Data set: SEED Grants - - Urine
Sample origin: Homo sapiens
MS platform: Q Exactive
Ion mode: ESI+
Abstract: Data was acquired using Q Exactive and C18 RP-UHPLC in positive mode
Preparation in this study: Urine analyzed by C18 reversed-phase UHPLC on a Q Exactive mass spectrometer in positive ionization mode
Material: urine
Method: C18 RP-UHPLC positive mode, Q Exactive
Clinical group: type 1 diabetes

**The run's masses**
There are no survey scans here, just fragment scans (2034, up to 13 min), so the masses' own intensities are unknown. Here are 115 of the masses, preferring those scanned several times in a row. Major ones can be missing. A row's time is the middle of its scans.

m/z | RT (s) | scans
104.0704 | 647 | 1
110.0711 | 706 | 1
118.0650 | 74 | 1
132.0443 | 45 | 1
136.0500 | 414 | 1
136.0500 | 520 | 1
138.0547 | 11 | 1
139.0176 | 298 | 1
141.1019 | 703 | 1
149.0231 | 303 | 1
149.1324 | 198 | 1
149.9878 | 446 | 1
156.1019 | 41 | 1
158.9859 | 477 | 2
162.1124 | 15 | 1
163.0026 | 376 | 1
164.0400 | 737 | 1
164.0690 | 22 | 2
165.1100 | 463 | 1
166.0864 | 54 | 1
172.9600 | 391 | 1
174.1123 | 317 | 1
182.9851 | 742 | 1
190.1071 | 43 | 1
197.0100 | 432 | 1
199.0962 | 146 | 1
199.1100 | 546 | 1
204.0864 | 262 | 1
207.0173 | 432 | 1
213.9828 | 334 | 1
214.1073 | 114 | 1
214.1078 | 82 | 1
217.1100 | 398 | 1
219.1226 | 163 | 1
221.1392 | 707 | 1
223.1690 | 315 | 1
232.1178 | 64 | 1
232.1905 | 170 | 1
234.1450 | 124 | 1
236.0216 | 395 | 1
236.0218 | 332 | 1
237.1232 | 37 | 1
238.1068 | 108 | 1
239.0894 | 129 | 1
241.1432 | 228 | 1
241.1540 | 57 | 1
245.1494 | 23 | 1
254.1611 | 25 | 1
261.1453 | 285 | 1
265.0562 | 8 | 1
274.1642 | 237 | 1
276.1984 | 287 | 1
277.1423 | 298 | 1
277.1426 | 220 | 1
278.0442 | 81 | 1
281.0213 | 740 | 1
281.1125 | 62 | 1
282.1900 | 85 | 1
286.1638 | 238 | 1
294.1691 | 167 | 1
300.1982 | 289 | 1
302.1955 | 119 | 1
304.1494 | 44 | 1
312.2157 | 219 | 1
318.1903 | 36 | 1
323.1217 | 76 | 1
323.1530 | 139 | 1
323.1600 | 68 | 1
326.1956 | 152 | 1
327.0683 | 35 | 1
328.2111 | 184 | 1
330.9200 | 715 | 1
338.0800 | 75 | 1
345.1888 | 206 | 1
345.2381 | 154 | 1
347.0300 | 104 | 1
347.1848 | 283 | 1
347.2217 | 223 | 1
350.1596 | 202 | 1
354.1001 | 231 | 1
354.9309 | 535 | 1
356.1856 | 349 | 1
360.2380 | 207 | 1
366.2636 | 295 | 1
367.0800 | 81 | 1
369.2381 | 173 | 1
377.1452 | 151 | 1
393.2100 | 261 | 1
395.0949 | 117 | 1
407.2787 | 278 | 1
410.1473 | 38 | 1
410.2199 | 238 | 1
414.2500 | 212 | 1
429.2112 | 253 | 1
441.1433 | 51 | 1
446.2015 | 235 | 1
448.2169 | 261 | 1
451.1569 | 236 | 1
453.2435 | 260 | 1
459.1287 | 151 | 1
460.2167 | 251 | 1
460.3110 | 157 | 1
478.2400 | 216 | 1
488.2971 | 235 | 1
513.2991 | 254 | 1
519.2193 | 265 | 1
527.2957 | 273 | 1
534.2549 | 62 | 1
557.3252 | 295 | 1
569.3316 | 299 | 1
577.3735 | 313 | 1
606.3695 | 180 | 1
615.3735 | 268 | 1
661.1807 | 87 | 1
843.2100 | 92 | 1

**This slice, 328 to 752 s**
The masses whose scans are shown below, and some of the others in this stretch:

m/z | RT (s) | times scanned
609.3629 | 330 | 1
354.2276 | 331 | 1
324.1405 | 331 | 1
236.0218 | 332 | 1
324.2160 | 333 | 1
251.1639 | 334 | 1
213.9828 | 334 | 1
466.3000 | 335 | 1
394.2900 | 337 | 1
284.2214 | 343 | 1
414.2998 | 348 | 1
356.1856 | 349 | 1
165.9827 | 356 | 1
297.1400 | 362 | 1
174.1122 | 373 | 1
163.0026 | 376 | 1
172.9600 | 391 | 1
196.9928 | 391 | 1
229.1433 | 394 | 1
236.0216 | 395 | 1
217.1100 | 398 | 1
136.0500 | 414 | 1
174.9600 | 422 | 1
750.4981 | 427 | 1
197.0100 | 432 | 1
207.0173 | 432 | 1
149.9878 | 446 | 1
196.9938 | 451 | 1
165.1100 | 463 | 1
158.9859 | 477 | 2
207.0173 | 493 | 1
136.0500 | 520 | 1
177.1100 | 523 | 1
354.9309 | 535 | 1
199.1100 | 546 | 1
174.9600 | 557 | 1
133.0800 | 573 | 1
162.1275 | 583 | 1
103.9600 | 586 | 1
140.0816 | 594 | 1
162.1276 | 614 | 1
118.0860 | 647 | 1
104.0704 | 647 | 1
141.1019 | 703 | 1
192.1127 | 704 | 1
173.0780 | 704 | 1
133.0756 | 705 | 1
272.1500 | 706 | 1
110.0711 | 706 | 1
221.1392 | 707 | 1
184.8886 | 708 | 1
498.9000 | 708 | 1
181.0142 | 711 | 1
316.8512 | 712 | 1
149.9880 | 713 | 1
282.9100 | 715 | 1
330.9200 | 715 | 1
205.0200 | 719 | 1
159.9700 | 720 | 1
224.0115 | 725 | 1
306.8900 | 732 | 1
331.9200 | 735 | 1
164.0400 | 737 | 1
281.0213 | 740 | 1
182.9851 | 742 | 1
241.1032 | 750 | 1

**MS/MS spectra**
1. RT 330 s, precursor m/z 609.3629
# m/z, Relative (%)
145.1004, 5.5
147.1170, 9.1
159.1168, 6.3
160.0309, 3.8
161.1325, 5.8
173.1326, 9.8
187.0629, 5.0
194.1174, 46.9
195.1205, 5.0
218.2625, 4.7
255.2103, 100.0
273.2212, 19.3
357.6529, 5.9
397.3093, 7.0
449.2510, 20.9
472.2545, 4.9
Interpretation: Ion C33H53O10+, likely [M+H]+ of C33H52O10; structure open. Confidence 0.95. Class: Steroids and steroid derivatives.
Fragment ions:
- 397.3093: C27H41O2+
- 273.2212: C19H29O+
- 255.2103: C19H27+
- 173.1326: C13H17+
- 161.1325: C12H17+
- 159.1168: C12H15+
- 147.1170: C11H15+
- 145.1004: C11H13+

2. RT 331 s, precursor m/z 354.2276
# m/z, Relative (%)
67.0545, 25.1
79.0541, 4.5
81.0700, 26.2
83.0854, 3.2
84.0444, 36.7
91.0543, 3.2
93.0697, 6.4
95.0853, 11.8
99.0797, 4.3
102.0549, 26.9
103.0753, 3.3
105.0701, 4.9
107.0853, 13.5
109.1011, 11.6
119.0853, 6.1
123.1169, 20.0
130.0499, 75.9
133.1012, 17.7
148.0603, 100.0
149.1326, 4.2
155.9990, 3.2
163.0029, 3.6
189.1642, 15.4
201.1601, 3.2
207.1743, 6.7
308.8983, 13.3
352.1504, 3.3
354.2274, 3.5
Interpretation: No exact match. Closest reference: FA 15:1 amide of glutamic acid ([M+H]+ 370.2588), shifted by -16.0313 (-CH4). That gives C19H31NO5 ([M+H]+). Treat the relationship as a lead only.
Fragment ions:
- 354.2274: C19H32NO5+ (precursor)
- 207.1743: C14H23O+
- 189.1642: C14H21+
- 149.1326: C11H17+
- 148.0603: C5H10NO4+
- 133.1012: C10H13+
- 130.0499: C5H8NO3+
- 123.1169: C9H15+
- 119.0853: C9H11+
- 109.1011: C8H13+
- 107.0853: C8H11+
- 105.0701: C8H9+
- 102.0549: C4H8NO2+
- 95.0853: C7H11+
- 93.0697: C7H9+
- 91.0543: C7H7+
- 84.0444: C4H6NO+
- 83.0854: C6H11+
- 81.0700: C6H9+
- 79.0541: C6H7+
- 67.0545: C5H7+

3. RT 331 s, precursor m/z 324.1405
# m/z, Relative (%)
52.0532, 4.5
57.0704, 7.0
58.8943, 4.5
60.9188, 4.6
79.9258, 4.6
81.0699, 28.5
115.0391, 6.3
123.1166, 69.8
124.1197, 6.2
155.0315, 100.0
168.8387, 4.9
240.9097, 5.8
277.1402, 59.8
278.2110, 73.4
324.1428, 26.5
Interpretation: Ion C14H23NNaO6+, likely [M+Na]+ of C14H23NO6; structure open. Confidence 0.92. Class: Fatty Acyls.
Fragment ions:
- 324.1428: C14H23NNaO6+ (precursor)
- 155.0315: C5H8NaO4+
- 123.1166: C9H15+
- 115.0391: C5H7O3+
- 81.0699: C6H9+
- 57.0704: C4H9+

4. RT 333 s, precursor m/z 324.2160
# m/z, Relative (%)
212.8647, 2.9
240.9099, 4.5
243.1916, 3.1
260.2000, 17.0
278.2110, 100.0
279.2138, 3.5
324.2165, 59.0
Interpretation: Ion formula C18H30NO4+; adduct and structure open. Confidence 0.98.
Candidates for C18H29NO4 [M+H]+, with the chance of each:
- JA-L-Ile, CCC=CCC1C(=O)CCC1CC(=O)NC(C(=O)O)C(C)CC, p=0.49
- CCC=CCC1C(=O)CCC1CC(=O)NC(CC(C)C)C(=O)O, p=0.13
- other, p=0.38
Fragment ions:
- 324.2165: C18H30NO4+ (precursor)
- 278.2110: C17H28NO2+ (loss of CH2O2)
- 260.2000: C17H26NO+ (loss of CH2O2 + H2O)

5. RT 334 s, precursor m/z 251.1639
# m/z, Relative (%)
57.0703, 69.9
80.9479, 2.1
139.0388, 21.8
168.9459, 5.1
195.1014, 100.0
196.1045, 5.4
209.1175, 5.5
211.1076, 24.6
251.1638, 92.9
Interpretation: Ion C15H23O3+, likely [M+H]+ of C15H22O3; structure open. Confidence 0.96. Class: Benzene and substituted derivatives.
Fragment ions:
- 251.1638: C15H23O3+ (precursor)
- 209.1175: C12H17O3+ (loss of C3H6)
- 195.1014: C11H15O3+ (loss of C4H8)
- 139.0388: C7H7O3+
- 57.0703: C4H9+

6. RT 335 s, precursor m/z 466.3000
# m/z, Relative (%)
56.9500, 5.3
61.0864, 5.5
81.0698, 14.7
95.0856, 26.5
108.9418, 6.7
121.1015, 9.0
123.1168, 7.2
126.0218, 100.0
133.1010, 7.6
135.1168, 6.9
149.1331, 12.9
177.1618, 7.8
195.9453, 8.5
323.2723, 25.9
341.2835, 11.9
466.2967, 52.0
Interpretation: Ion formula C26H44NO4S+; adduct and structure open. Confidence 1.00. Class: Steroids and steroid derivatives.
Fragment ions:
- 466.2967: C26H44NO4S+ (precursor)
- 341.2835: C24H37O+
- 323.2723: C24H35+
- 149.1331: C11H17+
- 135.1168: C10H15+
- 133.1010: C10H13+
- 126.0218: C2H8NO3S+
- 123.1168: C9H15+
- 121.1015: C9H13+
- 95.0856: C7H11+
- 81.0698: C6H9+

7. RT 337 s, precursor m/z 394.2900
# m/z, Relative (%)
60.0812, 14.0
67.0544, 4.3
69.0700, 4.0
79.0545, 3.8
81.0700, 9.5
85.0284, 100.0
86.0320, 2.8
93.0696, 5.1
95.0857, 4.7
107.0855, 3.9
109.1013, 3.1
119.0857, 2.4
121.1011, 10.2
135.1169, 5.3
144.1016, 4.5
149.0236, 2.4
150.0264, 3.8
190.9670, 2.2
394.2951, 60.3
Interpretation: Small ions: 135.1169 C10H15+, 121.1011 C9H13+, 93.0696 C7H9+, 85.0284 C4H5O2+, 81.0700 C6H9+, 60.0812 C3H10N+. Often a marker: 85.0284 (the acylcarnitine marker); isomers are possible. Ranked ion formulas (unconfirmed): C20H45NO2PS+ 0.32.

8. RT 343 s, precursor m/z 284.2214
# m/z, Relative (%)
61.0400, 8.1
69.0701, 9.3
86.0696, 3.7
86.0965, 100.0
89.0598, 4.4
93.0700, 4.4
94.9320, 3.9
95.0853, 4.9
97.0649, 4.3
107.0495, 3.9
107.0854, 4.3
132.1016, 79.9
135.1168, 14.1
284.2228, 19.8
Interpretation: Ion C16H30NO3+, likely [M+H]+ of C16H29NO3; structure open. Confidence 0.73. Class: Carboxylic acids and derivatives.
Fragment ions:
- 284.2228: C16H30NO3+ (precursor)
- 135.1168: C10H15+
- 132.1016: C6H14NO2+
- 107.0854: C8H11+
- 97.0649: C6H9O+
- 95.0853: C7H11+
- 93.0700: C7H9+
- 86.0965: C5H12N+
- 69.0701: C5H9+

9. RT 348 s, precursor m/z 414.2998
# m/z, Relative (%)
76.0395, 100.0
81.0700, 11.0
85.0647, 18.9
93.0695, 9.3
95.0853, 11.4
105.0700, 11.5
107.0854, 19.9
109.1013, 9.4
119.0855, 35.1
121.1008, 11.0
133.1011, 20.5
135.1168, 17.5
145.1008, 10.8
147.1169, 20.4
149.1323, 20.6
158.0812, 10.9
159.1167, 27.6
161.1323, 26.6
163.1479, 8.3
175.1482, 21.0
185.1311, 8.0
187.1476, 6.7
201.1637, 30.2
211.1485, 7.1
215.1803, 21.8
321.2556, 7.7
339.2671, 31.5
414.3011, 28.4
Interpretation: Level 2: Glycoursodeoxycholic acid | C26H43NO5 | [M+H-2H2O]+ | CC(CCC(=O)NCC(=O)O)C1CCC2C3C(O)CC4CC(O)CCC4(C)C3CCC12C Isomers are not excluded.
Fragment ions:
- 414.3011: C26H40NO3+ (precursor)
- 339.2671: C24H35O+ (loss of C2H5NO2)
- 215.1803: C16H23+
- 211.1485: C16H19+
- 201.1637: C15H21+
- 187.1476: C14H19+
- 175.1482: C13H19+
- 163.1479: C12H19+
- 161.1323: C12H17+
- 159.1167: C12H15+
- 158.0812: C7H12NO3+
- 149.1323: C11H17+
- 147.1169: C11H15+
- 145.1008: C11H13+
- 135.1168: C10H15+
- 133.1011: C10H13+
- 121.1008: C9H13+
- 119.0855: C9H11+
- 109.1013: C8H13+
- 107.0854: C8H11+
- 105.0700: C8H9+
- 95.0853: C7H11+
- 93.0695: C7H9+
- 85.0647: C5H9O+
- 81.0700: C6H9+
- 76.0395: C2H6NO2+

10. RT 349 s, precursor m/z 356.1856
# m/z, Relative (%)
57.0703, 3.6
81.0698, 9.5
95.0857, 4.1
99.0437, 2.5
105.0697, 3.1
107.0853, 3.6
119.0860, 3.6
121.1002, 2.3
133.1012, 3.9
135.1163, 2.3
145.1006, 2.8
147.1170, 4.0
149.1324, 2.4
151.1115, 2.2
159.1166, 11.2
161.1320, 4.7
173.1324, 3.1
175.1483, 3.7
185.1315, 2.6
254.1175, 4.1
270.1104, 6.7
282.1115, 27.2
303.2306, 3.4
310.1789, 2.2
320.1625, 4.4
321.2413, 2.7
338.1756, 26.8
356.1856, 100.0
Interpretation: Ion formula C21H26NO4+; adduct and structure open. Confidence 0.98.
Fragment ions:
- 356.1856: C21H26NO4+ (precursor)
- 338.1756: C21H24NO3+ (loss of H2O)
- 310.1789: C20H24NO2+ (loss of CH2O2)
- 282.1115: C17H16NO3+ (loss of C4H10O)
- 254.1175: C16H16NO2+
- 185.1315: C14H17+
- 175.1483: C13H19+
- 173.1324: C13H17+
- 161.1320: C12H17+
- 159.1166: C12H15+
- 151.1115: C10H15O+
- 149.1324: C11H17+
- 147.1170: C11H15+
- 145.1006: C11H13+
- 135.1163: C10H15+
- 133.1012: C10H13+
- 121.1002: C9H13+
- 119.0860: C9H11+
- 107.0853: C8H11+
- 105.0697: C8H9+
- 99.0437: C5H7O2+
- 95.0857: C7H11+
- 81.0698: C6H9+
- 57.0703: C4H9+

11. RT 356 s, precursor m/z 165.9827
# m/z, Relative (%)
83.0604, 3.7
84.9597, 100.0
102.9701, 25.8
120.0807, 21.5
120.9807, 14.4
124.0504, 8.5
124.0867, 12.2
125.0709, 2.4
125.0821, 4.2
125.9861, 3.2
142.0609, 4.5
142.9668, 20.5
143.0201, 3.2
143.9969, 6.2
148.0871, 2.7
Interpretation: Likely inorganic or metal-containing ion. A better scan would help confirm this. Confidence 0.78.

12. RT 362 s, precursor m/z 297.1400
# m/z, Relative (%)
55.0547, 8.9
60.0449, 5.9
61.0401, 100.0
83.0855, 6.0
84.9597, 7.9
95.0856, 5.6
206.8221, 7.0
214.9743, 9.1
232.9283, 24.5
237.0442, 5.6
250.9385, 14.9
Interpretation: Small ions: 95.0856 C7H11+, 83.0855 C6H11+, 60.0449 C2H6NO+, 55.0547 C4H7+.

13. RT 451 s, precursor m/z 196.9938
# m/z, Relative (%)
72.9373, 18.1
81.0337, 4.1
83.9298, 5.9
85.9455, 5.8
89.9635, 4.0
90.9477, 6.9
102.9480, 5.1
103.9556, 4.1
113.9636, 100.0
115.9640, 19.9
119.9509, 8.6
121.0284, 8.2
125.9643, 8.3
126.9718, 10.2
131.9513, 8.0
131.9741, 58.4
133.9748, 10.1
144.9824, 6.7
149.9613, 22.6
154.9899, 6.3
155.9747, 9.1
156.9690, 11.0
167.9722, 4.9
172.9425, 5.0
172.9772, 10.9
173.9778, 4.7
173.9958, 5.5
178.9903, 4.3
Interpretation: Likely inorganic or metal-containing ion. Confidence 0.80.

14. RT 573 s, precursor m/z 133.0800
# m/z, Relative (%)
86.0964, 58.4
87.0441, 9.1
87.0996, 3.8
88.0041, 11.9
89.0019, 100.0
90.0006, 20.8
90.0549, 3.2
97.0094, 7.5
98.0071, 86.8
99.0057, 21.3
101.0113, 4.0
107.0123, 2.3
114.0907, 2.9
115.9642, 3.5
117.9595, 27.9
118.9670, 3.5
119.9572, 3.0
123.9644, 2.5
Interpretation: Small ions: 86.0964 C5H12N+. Often a marker: 86.0964 (leucine or isoleucine immonium); isomers are possible.

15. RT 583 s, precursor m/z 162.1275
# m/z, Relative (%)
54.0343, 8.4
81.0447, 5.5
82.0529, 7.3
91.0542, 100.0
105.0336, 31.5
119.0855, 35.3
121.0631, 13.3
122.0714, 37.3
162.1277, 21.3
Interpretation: Ion formula C11H16N+; adduct and structure open. Confidence 0.96.
Fragment ions:
- 162.1277: C11H16N+ (precursor)
- 119.0855: C9H11+ (loss of C2H5N)
- 91.0542: C7H7+ (loss of C4H9N)
- 54.0343: C3H4N+

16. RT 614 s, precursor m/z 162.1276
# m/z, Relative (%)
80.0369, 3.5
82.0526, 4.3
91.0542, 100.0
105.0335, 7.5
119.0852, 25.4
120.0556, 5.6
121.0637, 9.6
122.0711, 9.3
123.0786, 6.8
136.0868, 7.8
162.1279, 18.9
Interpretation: Ion formula C11H16N+; adduct and structure open. Confidence 0.96.
Fragment ions:
- 162.1279: C11H16N+ (precursor)
- 119.0852: C9H11+ (loss of C2H5N)
- 91.0542: C7H7+ (loss of C4H9N)

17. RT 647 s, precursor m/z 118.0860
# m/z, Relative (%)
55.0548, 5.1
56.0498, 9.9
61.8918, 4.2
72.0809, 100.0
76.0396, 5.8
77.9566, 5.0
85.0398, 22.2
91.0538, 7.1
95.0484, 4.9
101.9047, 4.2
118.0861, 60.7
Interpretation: Ion formula C5H12NO2+; adduct and structure open. Confidence 1.00. Class: Carboxylic acids and derivatives.
Fragment ions:
- 118.0861: C5H12NO2+ (precursor)
- 76.0396: C2H6NO2+ (loss of C3H6)
- 72.0809: C4H10N+ (loss of CH2O2)
- 56.0498: C3H6N+ (loss of C2H6O2)
- 55.0548: C4H7+ (loss of CH5NO2)

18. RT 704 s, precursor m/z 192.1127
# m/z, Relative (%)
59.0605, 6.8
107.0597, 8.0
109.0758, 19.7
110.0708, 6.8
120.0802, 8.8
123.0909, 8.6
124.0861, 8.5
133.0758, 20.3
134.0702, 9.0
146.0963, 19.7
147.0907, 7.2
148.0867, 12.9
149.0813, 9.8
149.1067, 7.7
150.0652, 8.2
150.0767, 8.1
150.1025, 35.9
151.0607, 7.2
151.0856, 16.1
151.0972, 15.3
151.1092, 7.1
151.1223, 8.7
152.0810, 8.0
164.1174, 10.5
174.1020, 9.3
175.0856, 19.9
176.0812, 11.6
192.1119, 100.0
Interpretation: Ion formula C10H14N3O+; adduct and structure open. Confidence 0.93.
Fragment ions:
- 192.1119: C10H14N3O+ (precursor)
- 176.0812: C9H10N3O+ (loss of CH4)
- 175.0856: C10H11N2O+ (loss of NH3)
- 174.1020: C10H12N3+ (loss of H2O)
- 164.1174: C9H14N3+ (loss of CO)
- 152.0810: C7H10N3O+ (loss of C3H4)
- 151.0856: C8H11N2O+ (loss of C2H3N)
- 150.1025: C8H12N3+ (loss of C2H2O)
- 150.0652: C7H8N3O+ (loss of C3H6)
- 149.1067: C9H13N2+ (loss of HNCO)
- 148.0867: C8H10N3+ (loss of C2H4O)
- 147.0907: C9H11N2+ (loss of CH3NO)
- 134.0702: C7H8N3+ (loss of C3H6O)
- 133.0758: C8H9N2+ (loss of C2H5NO)
- 124.0861: C6H10N3+ (loss of C4H4O)
- 123.0909: C7H11N2+ (loss of C3H3NO)
- 120.0802: C8H10N+ (loss of C2H4N2O)
- 110.0708: C5H8N3+ (loss of C5H6O)
- 109.0758: C6H9N2+ (loss of C4H5NO)
- 107.0597: C6H7N2+ (loss of C4H7NO)
- 59.0605: C2H7N2+

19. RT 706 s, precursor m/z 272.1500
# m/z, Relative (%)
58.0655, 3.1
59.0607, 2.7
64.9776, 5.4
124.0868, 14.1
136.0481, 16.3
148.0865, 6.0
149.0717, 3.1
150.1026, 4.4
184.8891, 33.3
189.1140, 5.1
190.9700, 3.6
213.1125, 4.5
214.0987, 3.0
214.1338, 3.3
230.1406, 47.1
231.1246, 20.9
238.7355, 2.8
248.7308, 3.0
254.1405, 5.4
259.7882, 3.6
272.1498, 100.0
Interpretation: Ion formula C14H18N5O+; adduct and structure open. Another ion of the same compound would help confirm this. Confidence 0.97.
Fragment ions:
- 272.1498: C14H18N5O+ (precursor)
- 254.1405: C14H16N5+ (loss of H2O)
- 231.1246: C12H15N4O+ (loss of C2H3N)
- 230.1406: C12H16N5+ (loss of C2H2O)
- 214.1338: C13H16N3+ (loss of CH2N2O)
- 213.1125: C12H13N4+ (loss of C2H5NO)
- 189.1140: C10H13N4+ (loss of C4H5NO)
- 150.1026: C8H12N3+
- 149.0717: C8H9N2O+
- 148.0865: C8H10N3+
- 124.0868: C6H10N3+
- 59.0607: C2H7N2+
- 58.0655: C3H8N+

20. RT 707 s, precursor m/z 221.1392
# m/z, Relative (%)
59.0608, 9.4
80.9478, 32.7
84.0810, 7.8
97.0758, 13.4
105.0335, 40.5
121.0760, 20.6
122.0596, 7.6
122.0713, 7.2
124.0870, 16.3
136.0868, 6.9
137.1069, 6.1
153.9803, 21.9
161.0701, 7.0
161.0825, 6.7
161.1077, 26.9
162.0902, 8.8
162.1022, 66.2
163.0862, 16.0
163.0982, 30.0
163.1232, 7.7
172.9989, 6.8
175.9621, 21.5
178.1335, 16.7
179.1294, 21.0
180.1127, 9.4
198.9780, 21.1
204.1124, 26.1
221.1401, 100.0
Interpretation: Ion formula C11H17N4O+; adduct and structure open. Another ion of the same compound would help confirm this. Confidence 0.91.
Fragment ions:
- 221.1401: C11H17N4O+ (precursor)
- 204.1124: C11H14N3O+ (loss of NH3)
- 180.1127: C9H14N3O+ (loss of C2H3N)
- 179.1294: C9H15N4+ (loss of C2H2O)
- 178.1335: C10H16N3+ (loss of HNCO)
- 163.1232: C10H15N2+ (loss of CH2N2O)
- 163.0982: C8H11N4+ (loss of C3H6O)
- 163.0862: C9H11N2O+ (loss of C2H6N2)
- 162.1022: C9H12N3+ (loss of C2H5NO)
- 162.0902: C8H10N4+•
- 161.1077: C10H13N2+ (loss of CH4N2O)
- 161.0825: C8H9N4+ (loss of C3H8O)
- 161.0701: C9H9N2O+ (loss of C2H8N2)
- 137.1069: C8H13N2+ (loss of C3H4N2O)
- 136.0868: C7H10N3+ (loss of C4H7NO)
- 124.0870: C6H10N3+ (loss of C5H7NO)
- 122.0713: C6H8N3+ (loss of C5H9NO)
- 122.0596: C7H8NO+ (loss of C4H9N3)
- 121.0760: C7H9N2+
- 105.0335: C7H5O+
- 97.0758: C5H9N2+
- 84.0810: C5H10N+
- 59.0608: C2H7N2+

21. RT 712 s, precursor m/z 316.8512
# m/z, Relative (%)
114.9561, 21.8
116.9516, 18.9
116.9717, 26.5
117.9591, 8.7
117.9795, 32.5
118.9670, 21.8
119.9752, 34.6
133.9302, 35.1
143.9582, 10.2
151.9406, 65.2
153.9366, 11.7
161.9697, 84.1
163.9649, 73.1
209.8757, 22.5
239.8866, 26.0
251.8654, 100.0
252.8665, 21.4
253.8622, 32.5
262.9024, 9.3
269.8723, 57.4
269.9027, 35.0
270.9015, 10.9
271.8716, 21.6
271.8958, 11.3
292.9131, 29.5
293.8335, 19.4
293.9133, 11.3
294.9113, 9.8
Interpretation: Likely inorganic or metal-containing ion. Confidence 0.65.

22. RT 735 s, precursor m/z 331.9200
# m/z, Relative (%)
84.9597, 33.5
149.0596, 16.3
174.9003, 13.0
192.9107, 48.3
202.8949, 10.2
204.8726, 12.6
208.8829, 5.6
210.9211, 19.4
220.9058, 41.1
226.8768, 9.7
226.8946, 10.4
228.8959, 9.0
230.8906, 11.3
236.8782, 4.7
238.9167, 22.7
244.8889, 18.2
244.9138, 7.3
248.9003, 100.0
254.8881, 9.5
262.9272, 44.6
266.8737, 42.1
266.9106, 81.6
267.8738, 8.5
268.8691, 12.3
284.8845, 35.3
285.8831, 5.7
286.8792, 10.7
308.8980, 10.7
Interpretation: Likely inorganic or metal-containing ion. Confidence 0.65.

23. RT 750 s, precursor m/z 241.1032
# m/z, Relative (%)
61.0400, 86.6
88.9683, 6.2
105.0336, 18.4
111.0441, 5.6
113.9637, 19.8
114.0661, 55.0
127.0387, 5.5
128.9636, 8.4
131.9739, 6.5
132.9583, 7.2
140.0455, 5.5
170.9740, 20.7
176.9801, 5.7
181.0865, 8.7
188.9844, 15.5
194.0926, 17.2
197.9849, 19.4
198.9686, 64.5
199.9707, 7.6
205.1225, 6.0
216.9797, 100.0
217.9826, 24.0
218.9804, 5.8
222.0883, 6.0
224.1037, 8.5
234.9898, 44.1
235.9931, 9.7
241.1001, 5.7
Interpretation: Mass differences fit C6H12O6 to 61.0400. Small ions: 140.0455 C5H6N3O2+, 114.0661 C4H8N3O+.

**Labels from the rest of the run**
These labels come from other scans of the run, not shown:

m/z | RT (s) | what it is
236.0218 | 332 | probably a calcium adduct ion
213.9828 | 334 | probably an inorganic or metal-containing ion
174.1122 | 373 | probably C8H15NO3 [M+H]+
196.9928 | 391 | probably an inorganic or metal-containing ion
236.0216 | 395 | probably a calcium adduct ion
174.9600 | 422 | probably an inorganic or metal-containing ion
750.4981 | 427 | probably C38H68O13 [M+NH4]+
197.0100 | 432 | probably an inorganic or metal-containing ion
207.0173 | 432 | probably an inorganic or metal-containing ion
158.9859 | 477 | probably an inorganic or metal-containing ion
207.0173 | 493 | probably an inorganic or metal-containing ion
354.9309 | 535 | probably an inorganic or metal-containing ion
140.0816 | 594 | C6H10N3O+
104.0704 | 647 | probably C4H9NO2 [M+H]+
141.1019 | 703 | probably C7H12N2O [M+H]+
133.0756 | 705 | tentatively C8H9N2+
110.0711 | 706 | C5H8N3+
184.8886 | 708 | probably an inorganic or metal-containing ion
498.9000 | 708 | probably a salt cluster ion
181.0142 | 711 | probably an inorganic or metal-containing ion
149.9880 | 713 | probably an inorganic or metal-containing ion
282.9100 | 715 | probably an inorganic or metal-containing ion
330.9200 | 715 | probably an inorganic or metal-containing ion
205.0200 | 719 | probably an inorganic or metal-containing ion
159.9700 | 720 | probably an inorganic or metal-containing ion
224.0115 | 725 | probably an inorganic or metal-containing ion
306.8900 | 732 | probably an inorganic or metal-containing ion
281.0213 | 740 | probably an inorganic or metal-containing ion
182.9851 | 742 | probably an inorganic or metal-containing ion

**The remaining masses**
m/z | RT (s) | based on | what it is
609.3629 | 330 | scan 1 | probably C33H52O10 [M+H]+
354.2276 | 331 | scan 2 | probably C19H31NO5 [M+H]+
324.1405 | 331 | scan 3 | probably C14H23NO6 [M+Na]+
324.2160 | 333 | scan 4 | C18H30NO4+
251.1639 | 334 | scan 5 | probably C15H22O3 [M+H]+
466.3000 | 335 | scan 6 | C26H44NO4S+
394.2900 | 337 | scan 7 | unlabelled
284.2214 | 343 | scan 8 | probably C16H29NO3 [M+H]+
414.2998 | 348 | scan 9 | putatively Glycoursodeoxycholic acid, C26H43NO5 [M+H-2H2O]+
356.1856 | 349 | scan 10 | C21H26NO4+
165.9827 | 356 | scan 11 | probably an inorganic or metal-containing ion
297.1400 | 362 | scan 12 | unlabelled
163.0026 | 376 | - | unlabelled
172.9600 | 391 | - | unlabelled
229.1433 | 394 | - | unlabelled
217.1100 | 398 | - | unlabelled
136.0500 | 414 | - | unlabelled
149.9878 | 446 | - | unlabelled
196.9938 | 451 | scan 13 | probably an inorganic or metal-containing ion
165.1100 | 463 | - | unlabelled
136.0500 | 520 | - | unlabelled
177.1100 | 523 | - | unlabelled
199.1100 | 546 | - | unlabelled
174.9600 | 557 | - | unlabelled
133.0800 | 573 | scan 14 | unlabelled
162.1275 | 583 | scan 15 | C11H16N+
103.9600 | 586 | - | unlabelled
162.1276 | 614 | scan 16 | C11H16N+
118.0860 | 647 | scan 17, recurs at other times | C5H12NO2+ (perhaps background, or a peak's tail)
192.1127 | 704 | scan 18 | C10H14N3O+
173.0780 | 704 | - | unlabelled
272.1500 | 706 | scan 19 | probably C14H18N5O+
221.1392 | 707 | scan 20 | probably C11H17N4O+
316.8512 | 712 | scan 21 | probably an inorganic or metal-containing ion
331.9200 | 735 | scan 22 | probably an inorganic or metal-containing ion
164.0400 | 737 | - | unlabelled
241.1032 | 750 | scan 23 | unlabelled